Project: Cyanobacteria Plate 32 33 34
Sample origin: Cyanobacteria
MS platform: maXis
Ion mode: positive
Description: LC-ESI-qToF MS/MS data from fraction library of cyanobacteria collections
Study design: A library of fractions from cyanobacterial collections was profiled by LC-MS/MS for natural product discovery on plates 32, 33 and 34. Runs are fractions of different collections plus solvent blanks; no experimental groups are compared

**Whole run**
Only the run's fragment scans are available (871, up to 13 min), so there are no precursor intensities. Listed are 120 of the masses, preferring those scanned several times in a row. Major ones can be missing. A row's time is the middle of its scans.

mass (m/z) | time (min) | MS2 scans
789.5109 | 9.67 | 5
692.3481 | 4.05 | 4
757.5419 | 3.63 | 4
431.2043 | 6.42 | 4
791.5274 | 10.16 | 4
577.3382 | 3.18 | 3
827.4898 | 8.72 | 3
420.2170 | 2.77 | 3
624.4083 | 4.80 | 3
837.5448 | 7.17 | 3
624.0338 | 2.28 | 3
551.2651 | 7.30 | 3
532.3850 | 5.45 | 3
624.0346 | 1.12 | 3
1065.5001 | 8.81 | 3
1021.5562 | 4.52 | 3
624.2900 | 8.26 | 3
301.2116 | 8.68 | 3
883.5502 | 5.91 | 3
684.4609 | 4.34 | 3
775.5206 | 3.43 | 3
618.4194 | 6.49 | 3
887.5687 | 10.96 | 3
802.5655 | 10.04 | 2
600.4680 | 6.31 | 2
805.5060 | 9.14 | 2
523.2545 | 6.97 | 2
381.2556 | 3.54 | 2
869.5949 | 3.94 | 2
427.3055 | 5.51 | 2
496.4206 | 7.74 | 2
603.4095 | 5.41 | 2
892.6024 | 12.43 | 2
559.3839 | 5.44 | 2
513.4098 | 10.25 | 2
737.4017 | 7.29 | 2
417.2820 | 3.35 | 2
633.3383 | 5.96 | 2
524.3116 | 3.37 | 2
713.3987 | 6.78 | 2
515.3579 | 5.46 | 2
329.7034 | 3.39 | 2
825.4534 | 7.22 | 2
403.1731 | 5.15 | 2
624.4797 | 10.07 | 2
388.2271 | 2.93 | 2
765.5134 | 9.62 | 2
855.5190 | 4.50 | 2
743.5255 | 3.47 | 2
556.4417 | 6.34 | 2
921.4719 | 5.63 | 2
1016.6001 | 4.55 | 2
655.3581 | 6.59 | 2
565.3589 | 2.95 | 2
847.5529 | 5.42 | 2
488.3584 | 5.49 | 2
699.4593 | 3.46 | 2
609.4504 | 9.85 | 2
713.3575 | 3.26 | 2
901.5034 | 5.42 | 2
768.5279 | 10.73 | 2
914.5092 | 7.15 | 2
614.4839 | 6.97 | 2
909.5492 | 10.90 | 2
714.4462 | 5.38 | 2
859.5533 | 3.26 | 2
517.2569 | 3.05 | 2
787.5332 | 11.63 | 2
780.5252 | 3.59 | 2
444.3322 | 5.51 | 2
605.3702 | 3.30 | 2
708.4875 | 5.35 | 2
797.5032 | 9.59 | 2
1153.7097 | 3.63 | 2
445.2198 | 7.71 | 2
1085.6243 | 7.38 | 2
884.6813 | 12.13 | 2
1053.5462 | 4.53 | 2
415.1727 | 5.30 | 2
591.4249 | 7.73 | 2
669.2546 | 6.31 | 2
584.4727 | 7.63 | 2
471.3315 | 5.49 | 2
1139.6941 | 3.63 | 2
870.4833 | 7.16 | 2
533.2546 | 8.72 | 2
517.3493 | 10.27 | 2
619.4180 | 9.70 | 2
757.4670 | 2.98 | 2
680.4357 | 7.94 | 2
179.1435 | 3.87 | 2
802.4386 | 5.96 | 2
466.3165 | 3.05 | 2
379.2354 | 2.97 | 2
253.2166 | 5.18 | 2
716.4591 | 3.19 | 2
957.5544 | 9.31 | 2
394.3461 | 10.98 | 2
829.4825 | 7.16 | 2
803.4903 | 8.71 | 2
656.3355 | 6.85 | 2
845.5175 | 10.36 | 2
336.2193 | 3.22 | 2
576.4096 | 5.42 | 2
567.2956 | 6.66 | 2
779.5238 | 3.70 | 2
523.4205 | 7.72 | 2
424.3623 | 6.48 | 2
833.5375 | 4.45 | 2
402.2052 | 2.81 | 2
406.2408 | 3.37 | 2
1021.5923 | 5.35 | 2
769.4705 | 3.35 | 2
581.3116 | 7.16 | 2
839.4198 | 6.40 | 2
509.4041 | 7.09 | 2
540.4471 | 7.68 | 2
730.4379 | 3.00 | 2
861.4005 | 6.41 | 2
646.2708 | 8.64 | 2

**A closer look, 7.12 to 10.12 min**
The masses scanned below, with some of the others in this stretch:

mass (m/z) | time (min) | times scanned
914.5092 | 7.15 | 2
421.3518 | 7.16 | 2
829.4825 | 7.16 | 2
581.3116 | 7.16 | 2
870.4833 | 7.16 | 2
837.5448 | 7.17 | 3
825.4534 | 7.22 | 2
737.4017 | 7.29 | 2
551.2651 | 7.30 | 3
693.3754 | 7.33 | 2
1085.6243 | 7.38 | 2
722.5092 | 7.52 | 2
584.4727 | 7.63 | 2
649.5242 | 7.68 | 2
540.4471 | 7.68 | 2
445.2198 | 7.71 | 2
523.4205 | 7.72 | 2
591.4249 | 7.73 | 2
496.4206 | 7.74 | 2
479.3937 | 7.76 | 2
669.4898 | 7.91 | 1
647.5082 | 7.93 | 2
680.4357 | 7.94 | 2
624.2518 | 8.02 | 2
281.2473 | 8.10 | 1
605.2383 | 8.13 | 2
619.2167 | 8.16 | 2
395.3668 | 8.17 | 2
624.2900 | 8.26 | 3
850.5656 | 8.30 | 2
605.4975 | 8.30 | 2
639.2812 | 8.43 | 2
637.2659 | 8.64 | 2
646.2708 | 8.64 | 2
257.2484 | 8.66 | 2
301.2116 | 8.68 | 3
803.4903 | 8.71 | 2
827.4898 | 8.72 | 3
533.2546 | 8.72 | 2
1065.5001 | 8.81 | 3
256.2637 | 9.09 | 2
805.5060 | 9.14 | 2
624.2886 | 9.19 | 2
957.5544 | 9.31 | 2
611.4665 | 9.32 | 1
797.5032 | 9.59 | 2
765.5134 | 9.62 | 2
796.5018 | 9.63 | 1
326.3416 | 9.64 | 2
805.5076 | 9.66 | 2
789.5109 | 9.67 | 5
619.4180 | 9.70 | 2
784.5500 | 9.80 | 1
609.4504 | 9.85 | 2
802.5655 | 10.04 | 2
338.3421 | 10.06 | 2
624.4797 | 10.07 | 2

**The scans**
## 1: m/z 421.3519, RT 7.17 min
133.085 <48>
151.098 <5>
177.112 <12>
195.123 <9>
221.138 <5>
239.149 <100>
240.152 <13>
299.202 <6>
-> Ion C23H49O6+, likely [M+H]+ of C23H48O6; structure open.
Peaks:
  m/z 195.123 C8H19O5+
  m/z 239.149 C10H23O6+
Ranked candidates for C23H48O6 [M+H]+:
  2-[2-[2-[2-(2-tridecoxyethoxy)ethoxy]ethoxy]ethoxy]ethanol, CCCCCCCCCCCCCOCCOCCOCCOCCOCCO 0.46
  CC(C)CC(C)CC(C)CC(C)COCCOCCOCCOCCOCCO 0.04
  CC(C)CC(C)CCCC(C)CCOCCOCCOCCOCCOCCO 0.03
  other 0.47

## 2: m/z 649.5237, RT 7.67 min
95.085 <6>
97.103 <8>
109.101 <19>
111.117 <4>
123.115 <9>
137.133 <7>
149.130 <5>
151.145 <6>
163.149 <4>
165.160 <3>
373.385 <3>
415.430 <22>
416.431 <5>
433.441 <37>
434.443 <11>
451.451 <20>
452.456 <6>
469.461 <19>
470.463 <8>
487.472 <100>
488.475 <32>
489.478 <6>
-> Ion C36H73O9+, likely [M+H]+ of C36H72O9; structure open. Class: Fatty Acyls.
Peaks:
  m/z 95.085 C7H11+
  m/z 109.101 C8H13+
  m/z 111.117 C8H15+
  m/z 137.133 C10H17+
  m/z 451.451 C30H59O2+
  m/z 469.461 C30H61O3+
  m/z 487.472 C30H63O4+
Ranked candidates for C36H72O9 [M+H]+:
  1-(O-glucopyranosyl)-(1,3R,27S,29R)-triacontanetetrol, CC(O)CC(O)CCCCCCCCCCCCCCCCCCCCCCCC(O)CCOC1OC(CO)C(O)C(O)C1O 0.44
  other 0.56

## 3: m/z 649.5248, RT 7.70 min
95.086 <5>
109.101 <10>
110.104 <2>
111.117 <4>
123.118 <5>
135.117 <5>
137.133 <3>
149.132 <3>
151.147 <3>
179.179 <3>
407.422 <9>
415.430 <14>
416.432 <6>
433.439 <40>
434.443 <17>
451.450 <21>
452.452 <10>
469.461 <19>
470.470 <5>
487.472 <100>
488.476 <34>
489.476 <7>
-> Ion C36H73O9+, likely [M+H]+ of C36H72O9; structure open. Class: Fatty Acyls.
Peaks:
  m/z 95.086 C7H11+
  m/z 109.101 C8H13+
  m/z 135.117 C10H15+
  m/z 407.422 C28H55O+
  m/z 451.450 C30H59O2+
  m/z 469.461 C30H61O3+
  m/z 487.472 C30H63O4+
Ranked candidates for C36H72O9 [M+H]+:
  1-(O-glucopyranosyl)-(1,3R,27S,29R)-triacontanetetrol, CC(O)CC(O)CCCCCCCCCCCCCCCCCCCCCCCC(O)CCOC1OC(CO)C(O)C(O)C1O 0.44
  other 0.56

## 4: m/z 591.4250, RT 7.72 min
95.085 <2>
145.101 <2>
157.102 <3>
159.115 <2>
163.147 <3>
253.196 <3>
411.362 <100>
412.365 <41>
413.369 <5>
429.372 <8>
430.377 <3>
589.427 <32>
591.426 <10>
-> Ion C35H59O7+, likely [M+H]+ of C35H58O7; structure open.
Peaks:
  m/z 411.362 C29H47O+
  m/z 429.372 C29H49O2+
  m/z 591.426 precursor
Ranked candidates for C35H58O7 [M+H]+:
  CCC(CCC(C)C1CCC2C3C(=O)C=C4CC(OC5OC(CO)C(O)C(O)C5O)CCC4(C)C3CCC12C)C(C)C 0.47
  other 0.53

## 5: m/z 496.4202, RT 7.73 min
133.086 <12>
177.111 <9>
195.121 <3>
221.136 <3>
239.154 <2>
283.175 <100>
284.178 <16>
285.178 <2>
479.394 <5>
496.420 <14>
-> Ion C26H58NO7+, likely [M+NH4]+ of C26H54O7; structure open.
Peaks:
  m/z 283.175 C12H27O7+
  m/z 479.394 C26H55O7+ loss of NH3
  m/z 496.420 precursor
Ranked candidates for C26H54O7 [M+NH4]+:
  3,6,9,12,15,18-Hexaoxadotriacontan-1-ol, CCCCCCCCCCCCCCOCCOCCOCCOCCOCCOCCO 0.28
  CCCCCCCCCCCCC(C)OCCOCCOCCOCCOCCOCCO (in silico) 0.05
  other 0.67

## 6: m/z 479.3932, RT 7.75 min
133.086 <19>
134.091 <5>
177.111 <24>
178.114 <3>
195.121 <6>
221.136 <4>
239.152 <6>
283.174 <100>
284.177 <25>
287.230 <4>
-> Elutes with scan 5, and the two masses fit one molecule, C26H54O7, as [M+NH4]+ there and [M+H]+ here. That would make the ion C26H55O7+.
Peaks:
  m/z 195.121 C8H19O5+
  m/z 283.174 C12H27O7+
Ranked candidates for C26H54O7 [M+H]+:
  CCCCCCCCCCCCC(C)OCCOCCOCCOCCOCCOCCO (in silico) 0.12
  3,6,9,12,15,18-Hexaoxadotriacontan-1-ol, CCCCCCCCCCCCCCOCCOCCOCCOCCOCCOCCO 0.12
  other 0.76

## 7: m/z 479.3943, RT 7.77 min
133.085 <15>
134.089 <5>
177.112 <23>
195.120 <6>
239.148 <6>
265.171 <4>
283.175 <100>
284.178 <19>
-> Comes out with scan 5, and together they fit one molecule, C26H54O7, as [M+NH4]+ there and [M+H]+ here. The ion is then C26H55O7+.
Peaks:
  m/z 239.148 C10H23O6+
  m/z 283.175 C12H27O7+
Ranked candidates for C26H54O7 [M+H]+:
  CCCCCCCCCCCCC(C)OCCOCCOCCOCCOCCOCCO (in silico) 0.12
  3,6,9,12,15,18-Hexaoxadotriacontan-1-ol, CCCCCCCCCCCCCCOCCOCCOCCOCCOCCOCCO 0.12
  other 0.76

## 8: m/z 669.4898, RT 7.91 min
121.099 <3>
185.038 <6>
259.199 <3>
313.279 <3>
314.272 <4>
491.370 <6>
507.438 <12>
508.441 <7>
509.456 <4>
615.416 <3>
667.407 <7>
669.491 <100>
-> Composition C36H70NaO9+; not identified further. This ion alone may not settle the call.

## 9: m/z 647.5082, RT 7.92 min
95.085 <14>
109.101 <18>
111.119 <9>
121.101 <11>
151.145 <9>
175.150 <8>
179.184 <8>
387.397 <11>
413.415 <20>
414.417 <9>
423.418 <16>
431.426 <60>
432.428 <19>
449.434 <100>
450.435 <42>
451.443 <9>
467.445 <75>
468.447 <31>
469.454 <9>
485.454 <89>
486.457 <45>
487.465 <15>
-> Ion C36H71O9+, likely [M+H]+ of C36H70O9; structure open.
Peaks:
  m/z 95.085 C7H11+
  m/z 109.101 C8H13+
  m/z 121.101 C9H13+
  m/z 423.418 C28H55O2+
  m/z 449.434 C30H57O2+
  m/z 467.445 C30H59O3+
  m/z 485.454 C30H61O4+

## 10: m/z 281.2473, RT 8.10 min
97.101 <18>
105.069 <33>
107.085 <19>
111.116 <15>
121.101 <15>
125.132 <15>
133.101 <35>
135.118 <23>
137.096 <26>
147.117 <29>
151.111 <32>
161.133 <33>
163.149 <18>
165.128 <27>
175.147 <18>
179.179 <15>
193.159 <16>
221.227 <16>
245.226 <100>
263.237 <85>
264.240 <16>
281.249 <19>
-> Composition C18H33O2+; not identified further.
Peaks:
  m/z 97.101 C7H13+
  m/z 105.069 C8H9+
  m/z 107.085 C8H11+
  m/z 121.101 C9H13+
  m/z 125.132 C9H17+
  m/z 133.101 C10H13+
  m/z 137.096 C9H13O+
  m/z 147.117 C11H15+
  m/z 151.111 C10H15O+
  m/z 163.149 C12H19+
  m/z 165.128 C11H17O+
  m/z 179.179 C13H23+
  m/z 193.159 C13H21O+ loss of C5H12O
  m/z 221.227 C16H29+ loss of C2H4O2
  m/z 245.226 C18H29+ loss of 2 H2O
  m/z 263.237 C18H31O+ loss of H2O
  m/z 281.249 precursor

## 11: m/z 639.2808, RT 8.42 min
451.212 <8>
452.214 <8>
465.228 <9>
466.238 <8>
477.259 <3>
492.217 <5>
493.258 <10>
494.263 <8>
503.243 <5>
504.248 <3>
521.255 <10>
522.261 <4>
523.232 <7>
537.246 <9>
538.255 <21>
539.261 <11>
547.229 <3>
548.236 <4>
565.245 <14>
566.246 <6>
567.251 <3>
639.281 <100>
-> Ranked ion formulas (unconfirmed): C36H39N4O7+ 0.10.

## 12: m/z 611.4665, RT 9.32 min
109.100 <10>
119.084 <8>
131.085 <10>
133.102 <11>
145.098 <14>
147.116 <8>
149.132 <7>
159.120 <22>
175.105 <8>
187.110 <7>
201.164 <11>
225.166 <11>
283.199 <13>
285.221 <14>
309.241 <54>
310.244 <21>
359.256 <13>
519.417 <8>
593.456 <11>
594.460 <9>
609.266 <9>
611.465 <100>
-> Composition C39H63O5+; not identified further.
Peaks:
  m/z 109.100 C8H13+
  m/z 131.085 C10H11+
  m/z 133.102 C10H13+
  m/z 147.116 C11H15+
  m/z 149.132 C11H17+
  m/z 201.164 C15H21+
  m/z 285.221 C20H29O+
  m/z 309.241 C19H33O3+
  m/z 359.256 C23H35O3+
  m/z 519.417 C36H55O2+ loss of C3H8O3
  m/z 593.456 C39H61O4+ loss of H2O
  m/z 611.465 precursor

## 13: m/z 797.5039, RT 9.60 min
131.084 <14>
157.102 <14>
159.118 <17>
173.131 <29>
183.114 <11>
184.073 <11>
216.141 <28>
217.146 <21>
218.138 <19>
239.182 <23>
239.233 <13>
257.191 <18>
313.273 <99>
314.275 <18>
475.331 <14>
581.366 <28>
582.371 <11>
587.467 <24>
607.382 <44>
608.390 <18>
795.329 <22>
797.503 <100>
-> By mass alone: 159.118 C12H15+, 157.102 C12H13+.

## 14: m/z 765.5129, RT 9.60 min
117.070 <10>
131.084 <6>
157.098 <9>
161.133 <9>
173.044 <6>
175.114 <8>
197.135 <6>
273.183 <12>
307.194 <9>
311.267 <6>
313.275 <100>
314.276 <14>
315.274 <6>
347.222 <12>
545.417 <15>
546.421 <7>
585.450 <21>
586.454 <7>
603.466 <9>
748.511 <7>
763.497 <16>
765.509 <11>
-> Ion formula probably C43H73O11+.
Peaks:
  m/z 117.070 C9H9+
  m/z 161.133 C12H17+
  m/z 173.044 C7H9O5+
  m/z 273.183 C18H25O2+
  m/z 313.275 C19H37O3+
  m/z 347.222 C21H31O4+
  m/z 545.417 C34H57O5+
  m/z 585.450 C37H61O5+
  m/z 765.509 precursor

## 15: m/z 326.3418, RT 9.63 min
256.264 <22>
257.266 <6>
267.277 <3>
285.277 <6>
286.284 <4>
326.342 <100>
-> Likely amylamine-C16:0, CCCCCCCCCCCCCCCC(=O)NCCCCC or a close isomer (C21H43NO, [M+H]+).
Peaks:
  m/z 256.264 C16H34NO+ loss of C5H10
  m/z 326.342 precursor
Ranked candidates for C21H43NO [M+H]+:
  amylamine-C16:0, CCCCCCCCCCCCCCCC(=O)NCCCCC 0.18
  N-pentan-3-ylhexadecanamide, CCCCCCCCCCCCCCCC(=O)NC(CC)CC 0.04
  other 0.78

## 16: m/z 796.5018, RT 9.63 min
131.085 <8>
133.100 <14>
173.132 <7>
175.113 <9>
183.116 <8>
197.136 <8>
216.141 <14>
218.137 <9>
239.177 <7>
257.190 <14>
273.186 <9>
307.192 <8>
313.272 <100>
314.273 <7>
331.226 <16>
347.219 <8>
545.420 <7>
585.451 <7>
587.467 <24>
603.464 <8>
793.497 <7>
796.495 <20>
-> By mass alone: 173.132 C13H17+, 133.100 C10H13+.

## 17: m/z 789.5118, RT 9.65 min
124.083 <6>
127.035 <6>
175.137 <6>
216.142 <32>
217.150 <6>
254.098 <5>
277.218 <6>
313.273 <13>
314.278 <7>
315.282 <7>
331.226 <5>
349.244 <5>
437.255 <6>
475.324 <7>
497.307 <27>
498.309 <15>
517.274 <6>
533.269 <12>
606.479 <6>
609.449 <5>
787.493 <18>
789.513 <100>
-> Neutral losses: C6H12O6 to 609.449.

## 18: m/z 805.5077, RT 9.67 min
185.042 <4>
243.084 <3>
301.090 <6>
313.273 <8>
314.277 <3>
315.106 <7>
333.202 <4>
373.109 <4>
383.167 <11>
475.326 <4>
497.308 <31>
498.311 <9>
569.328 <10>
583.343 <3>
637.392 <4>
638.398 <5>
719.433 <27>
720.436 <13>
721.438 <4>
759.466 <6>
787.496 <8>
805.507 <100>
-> Ion C43H74NaO12+, likely [M+Na]+ of C43H74O12; structure open. This scan alone may not settle the call.
Peaks:
  m/z 185.042 C6H10NaO5+
  m/z 243.084 C9H16NaO6+
  m/z 313.273 C19H37O3+
  m/z 333.202 C18H30NaO4+
  m/z 383.167 C17H28NaO8+
  m/z 583.343 C29H52NaO10+
  m/z 759.466 C41H68NaO11+ loss of C2H6O
  m/z 787.496 C43H72NaO11+ loss of H2O
  m/z 805.507 precursor

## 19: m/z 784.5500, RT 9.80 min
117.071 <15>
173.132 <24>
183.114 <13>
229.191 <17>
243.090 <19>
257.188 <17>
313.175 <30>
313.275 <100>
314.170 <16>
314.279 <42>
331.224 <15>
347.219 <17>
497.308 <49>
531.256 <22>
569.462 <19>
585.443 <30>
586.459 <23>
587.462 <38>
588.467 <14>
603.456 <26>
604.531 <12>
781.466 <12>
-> Unknown.

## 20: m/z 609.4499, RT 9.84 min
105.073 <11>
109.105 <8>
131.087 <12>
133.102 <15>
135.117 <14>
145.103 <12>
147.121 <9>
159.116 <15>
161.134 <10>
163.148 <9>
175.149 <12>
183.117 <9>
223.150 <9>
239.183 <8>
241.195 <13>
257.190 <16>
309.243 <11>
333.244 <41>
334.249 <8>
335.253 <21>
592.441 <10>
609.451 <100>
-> Ion formula probably C39H61O5+.
Peaks:
  m/z 133.102 C10H13+
  m/z 135.117 C10H15+
  m/z 159.116 C12H15+
  m/z 163.148 C12H19+
  m/z 183.117 C14H15+
  m/z 241.195 C18H25+
  m/z 257.190 C18H25O+
  m/z 309.243 C19H33O3+
  m/z 333.244 C21H33O3+
  m/z 609.451 precursor

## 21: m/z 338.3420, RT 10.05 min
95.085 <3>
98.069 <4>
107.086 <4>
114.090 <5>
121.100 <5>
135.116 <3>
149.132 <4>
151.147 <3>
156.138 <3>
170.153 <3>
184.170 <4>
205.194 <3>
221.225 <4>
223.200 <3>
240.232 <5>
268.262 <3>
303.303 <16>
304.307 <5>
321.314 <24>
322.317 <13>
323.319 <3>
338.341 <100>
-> Tentatively the lipid FA 22:1 amide (C22H43NO, [M+H]+).
Peaks:
  m/z 95.085 C7H11+
  m/z 107.086 C8H11+
  m/z 114.090 C6H12NO+
  m/z 135.116 C10H15+
  m/z 149.132 C11H17+
  m/z 156.138 C9H18NO+
  m/z 170.153 C10H20NO+
  m/z 184.170 C11H22NO+
  m/z 240.232 C15H30NO+ loss of C7H14
  m/z 268.262 C17H34NO+ loss of C5H10
  m/z 303.303 C22H39+ loss of H2O + NH3
  m/z 321.314 C22H41O+ loss of NH3
  m/z 338.341 precursor

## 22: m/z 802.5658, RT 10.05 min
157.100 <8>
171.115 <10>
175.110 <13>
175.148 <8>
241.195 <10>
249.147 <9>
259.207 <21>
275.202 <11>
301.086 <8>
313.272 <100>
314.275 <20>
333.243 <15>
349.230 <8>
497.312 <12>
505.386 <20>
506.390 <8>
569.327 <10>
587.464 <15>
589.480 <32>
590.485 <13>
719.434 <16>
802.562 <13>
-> No annotation.

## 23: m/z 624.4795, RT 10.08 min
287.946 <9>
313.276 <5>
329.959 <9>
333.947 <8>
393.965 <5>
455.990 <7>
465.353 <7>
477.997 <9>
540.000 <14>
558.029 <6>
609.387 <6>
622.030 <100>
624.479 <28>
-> Composition C34H67NNaO7+; not identified further. This ion alone may not settle the call. Some main peaks are unassigned, so the spectrum may be mixed.

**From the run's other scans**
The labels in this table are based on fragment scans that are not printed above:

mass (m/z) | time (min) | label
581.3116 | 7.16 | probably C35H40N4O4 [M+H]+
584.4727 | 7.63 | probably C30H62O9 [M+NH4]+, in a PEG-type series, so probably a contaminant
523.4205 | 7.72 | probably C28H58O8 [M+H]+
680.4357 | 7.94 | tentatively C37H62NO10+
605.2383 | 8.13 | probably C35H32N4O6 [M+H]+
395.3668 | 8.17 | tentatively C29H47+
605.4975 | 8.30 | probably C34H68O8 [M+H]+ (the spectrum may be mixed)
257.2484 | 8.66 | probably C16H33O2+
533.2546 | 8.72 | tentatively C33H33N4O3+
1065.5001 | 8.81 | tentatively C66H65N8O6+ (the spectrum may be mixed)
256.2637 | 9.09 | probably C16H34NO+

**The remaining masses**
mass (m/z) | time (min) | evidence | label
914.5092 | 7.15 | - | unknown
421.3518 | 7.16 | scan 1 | probably C23H48O6 [M+H]+
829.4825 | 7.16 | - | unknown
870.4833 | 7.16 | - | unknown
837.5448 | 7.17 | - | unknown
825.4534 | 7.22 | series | likely a PEG-type polymer or detergent, one of a series 44.026 Da apart in neutral mass
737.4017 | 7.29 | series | likely a PEG-type polymer or detergent, one of a series 44.026 Da apart in neutral mass
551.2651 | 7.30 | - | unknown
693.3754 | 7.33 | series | likely a PEG-type polymer or detergent, one of a series 44.026 Da apart in neutral mass
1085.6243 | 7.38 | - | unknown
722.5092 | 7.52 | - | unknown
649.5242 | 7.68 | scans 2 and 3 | probably C36H72O9 [M+H]+
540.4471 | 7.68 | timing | probably [M+NH4]+ of the molecule that gives 523.4205 (C28H58O8)
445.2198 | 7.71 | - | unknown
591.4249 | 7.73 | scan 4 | probably C35H58O7 [M+H]+
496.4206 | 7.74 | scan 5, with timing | probably [M+NH4]+ of the molecule that gives 479.3937 (C26H54O7)
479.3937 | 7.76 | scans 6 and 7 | probably C26H54O7 [M+H]+
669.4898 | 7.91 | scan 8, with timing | probably [M+Na]+ of the molecule that gives 647.5082 (C36H70O9)
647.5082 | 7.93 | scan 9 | probably C36H70O9 [M+H]+
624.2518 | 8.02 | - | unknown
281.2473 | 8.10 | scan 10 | C18H33O2+
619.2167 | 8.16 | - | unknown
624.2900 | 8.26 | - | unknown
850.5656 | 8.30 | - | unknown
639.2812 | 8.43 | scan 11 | unknown
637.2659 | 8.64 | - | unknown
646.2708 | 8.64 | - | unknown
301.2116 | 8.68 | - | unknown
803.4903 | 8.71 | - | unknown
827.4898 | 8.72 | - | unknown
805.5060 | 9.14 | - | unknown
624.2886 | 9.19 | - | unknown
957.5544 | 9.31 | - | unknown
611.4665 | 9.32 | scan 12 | C39H63O5+
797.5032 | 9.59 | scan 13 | unknown
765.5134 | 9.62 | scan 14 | tentatively C43H73O11+
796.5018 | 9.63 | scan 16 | unknown
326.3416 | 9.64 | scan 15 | likely amylamine-C16:0 or an isomer, C21H43NO [M+H]+, usually a lab contaminant
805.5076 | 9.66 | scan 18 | probably C43H74O12 [M+Na]+
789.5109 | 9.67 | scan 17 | unknown
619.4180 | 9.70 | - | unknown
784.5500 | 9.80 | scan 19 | unknown
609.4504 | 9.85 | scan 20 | tentatively C39H61O5+
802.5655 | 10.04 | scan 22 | unknown
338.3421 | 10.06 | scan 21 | tentatively FA 22:1 amide, C22H43NO [M+H]+, usually a lab contaminant
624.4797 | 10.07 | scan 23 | probably C34H67NNaO7+ (the spectrum may be mixed)

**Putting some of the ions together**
- At 7.72 min, 2 masses probably come from one molecule, C28H58O8: 523.4205 [M+H]+ and 540.4471 [M+NH4]+.
- At 7.76 min, 2 masses probably come from one molecule, C26H54O7: 479.3937 [M+H]+ and 496.4206 [M+NH4]+.
- At 7.93 min, 2 masses probably come from one molecule, C36H70O9: 647.5082 [M+H]+ and 669.4898 [M+Na]+.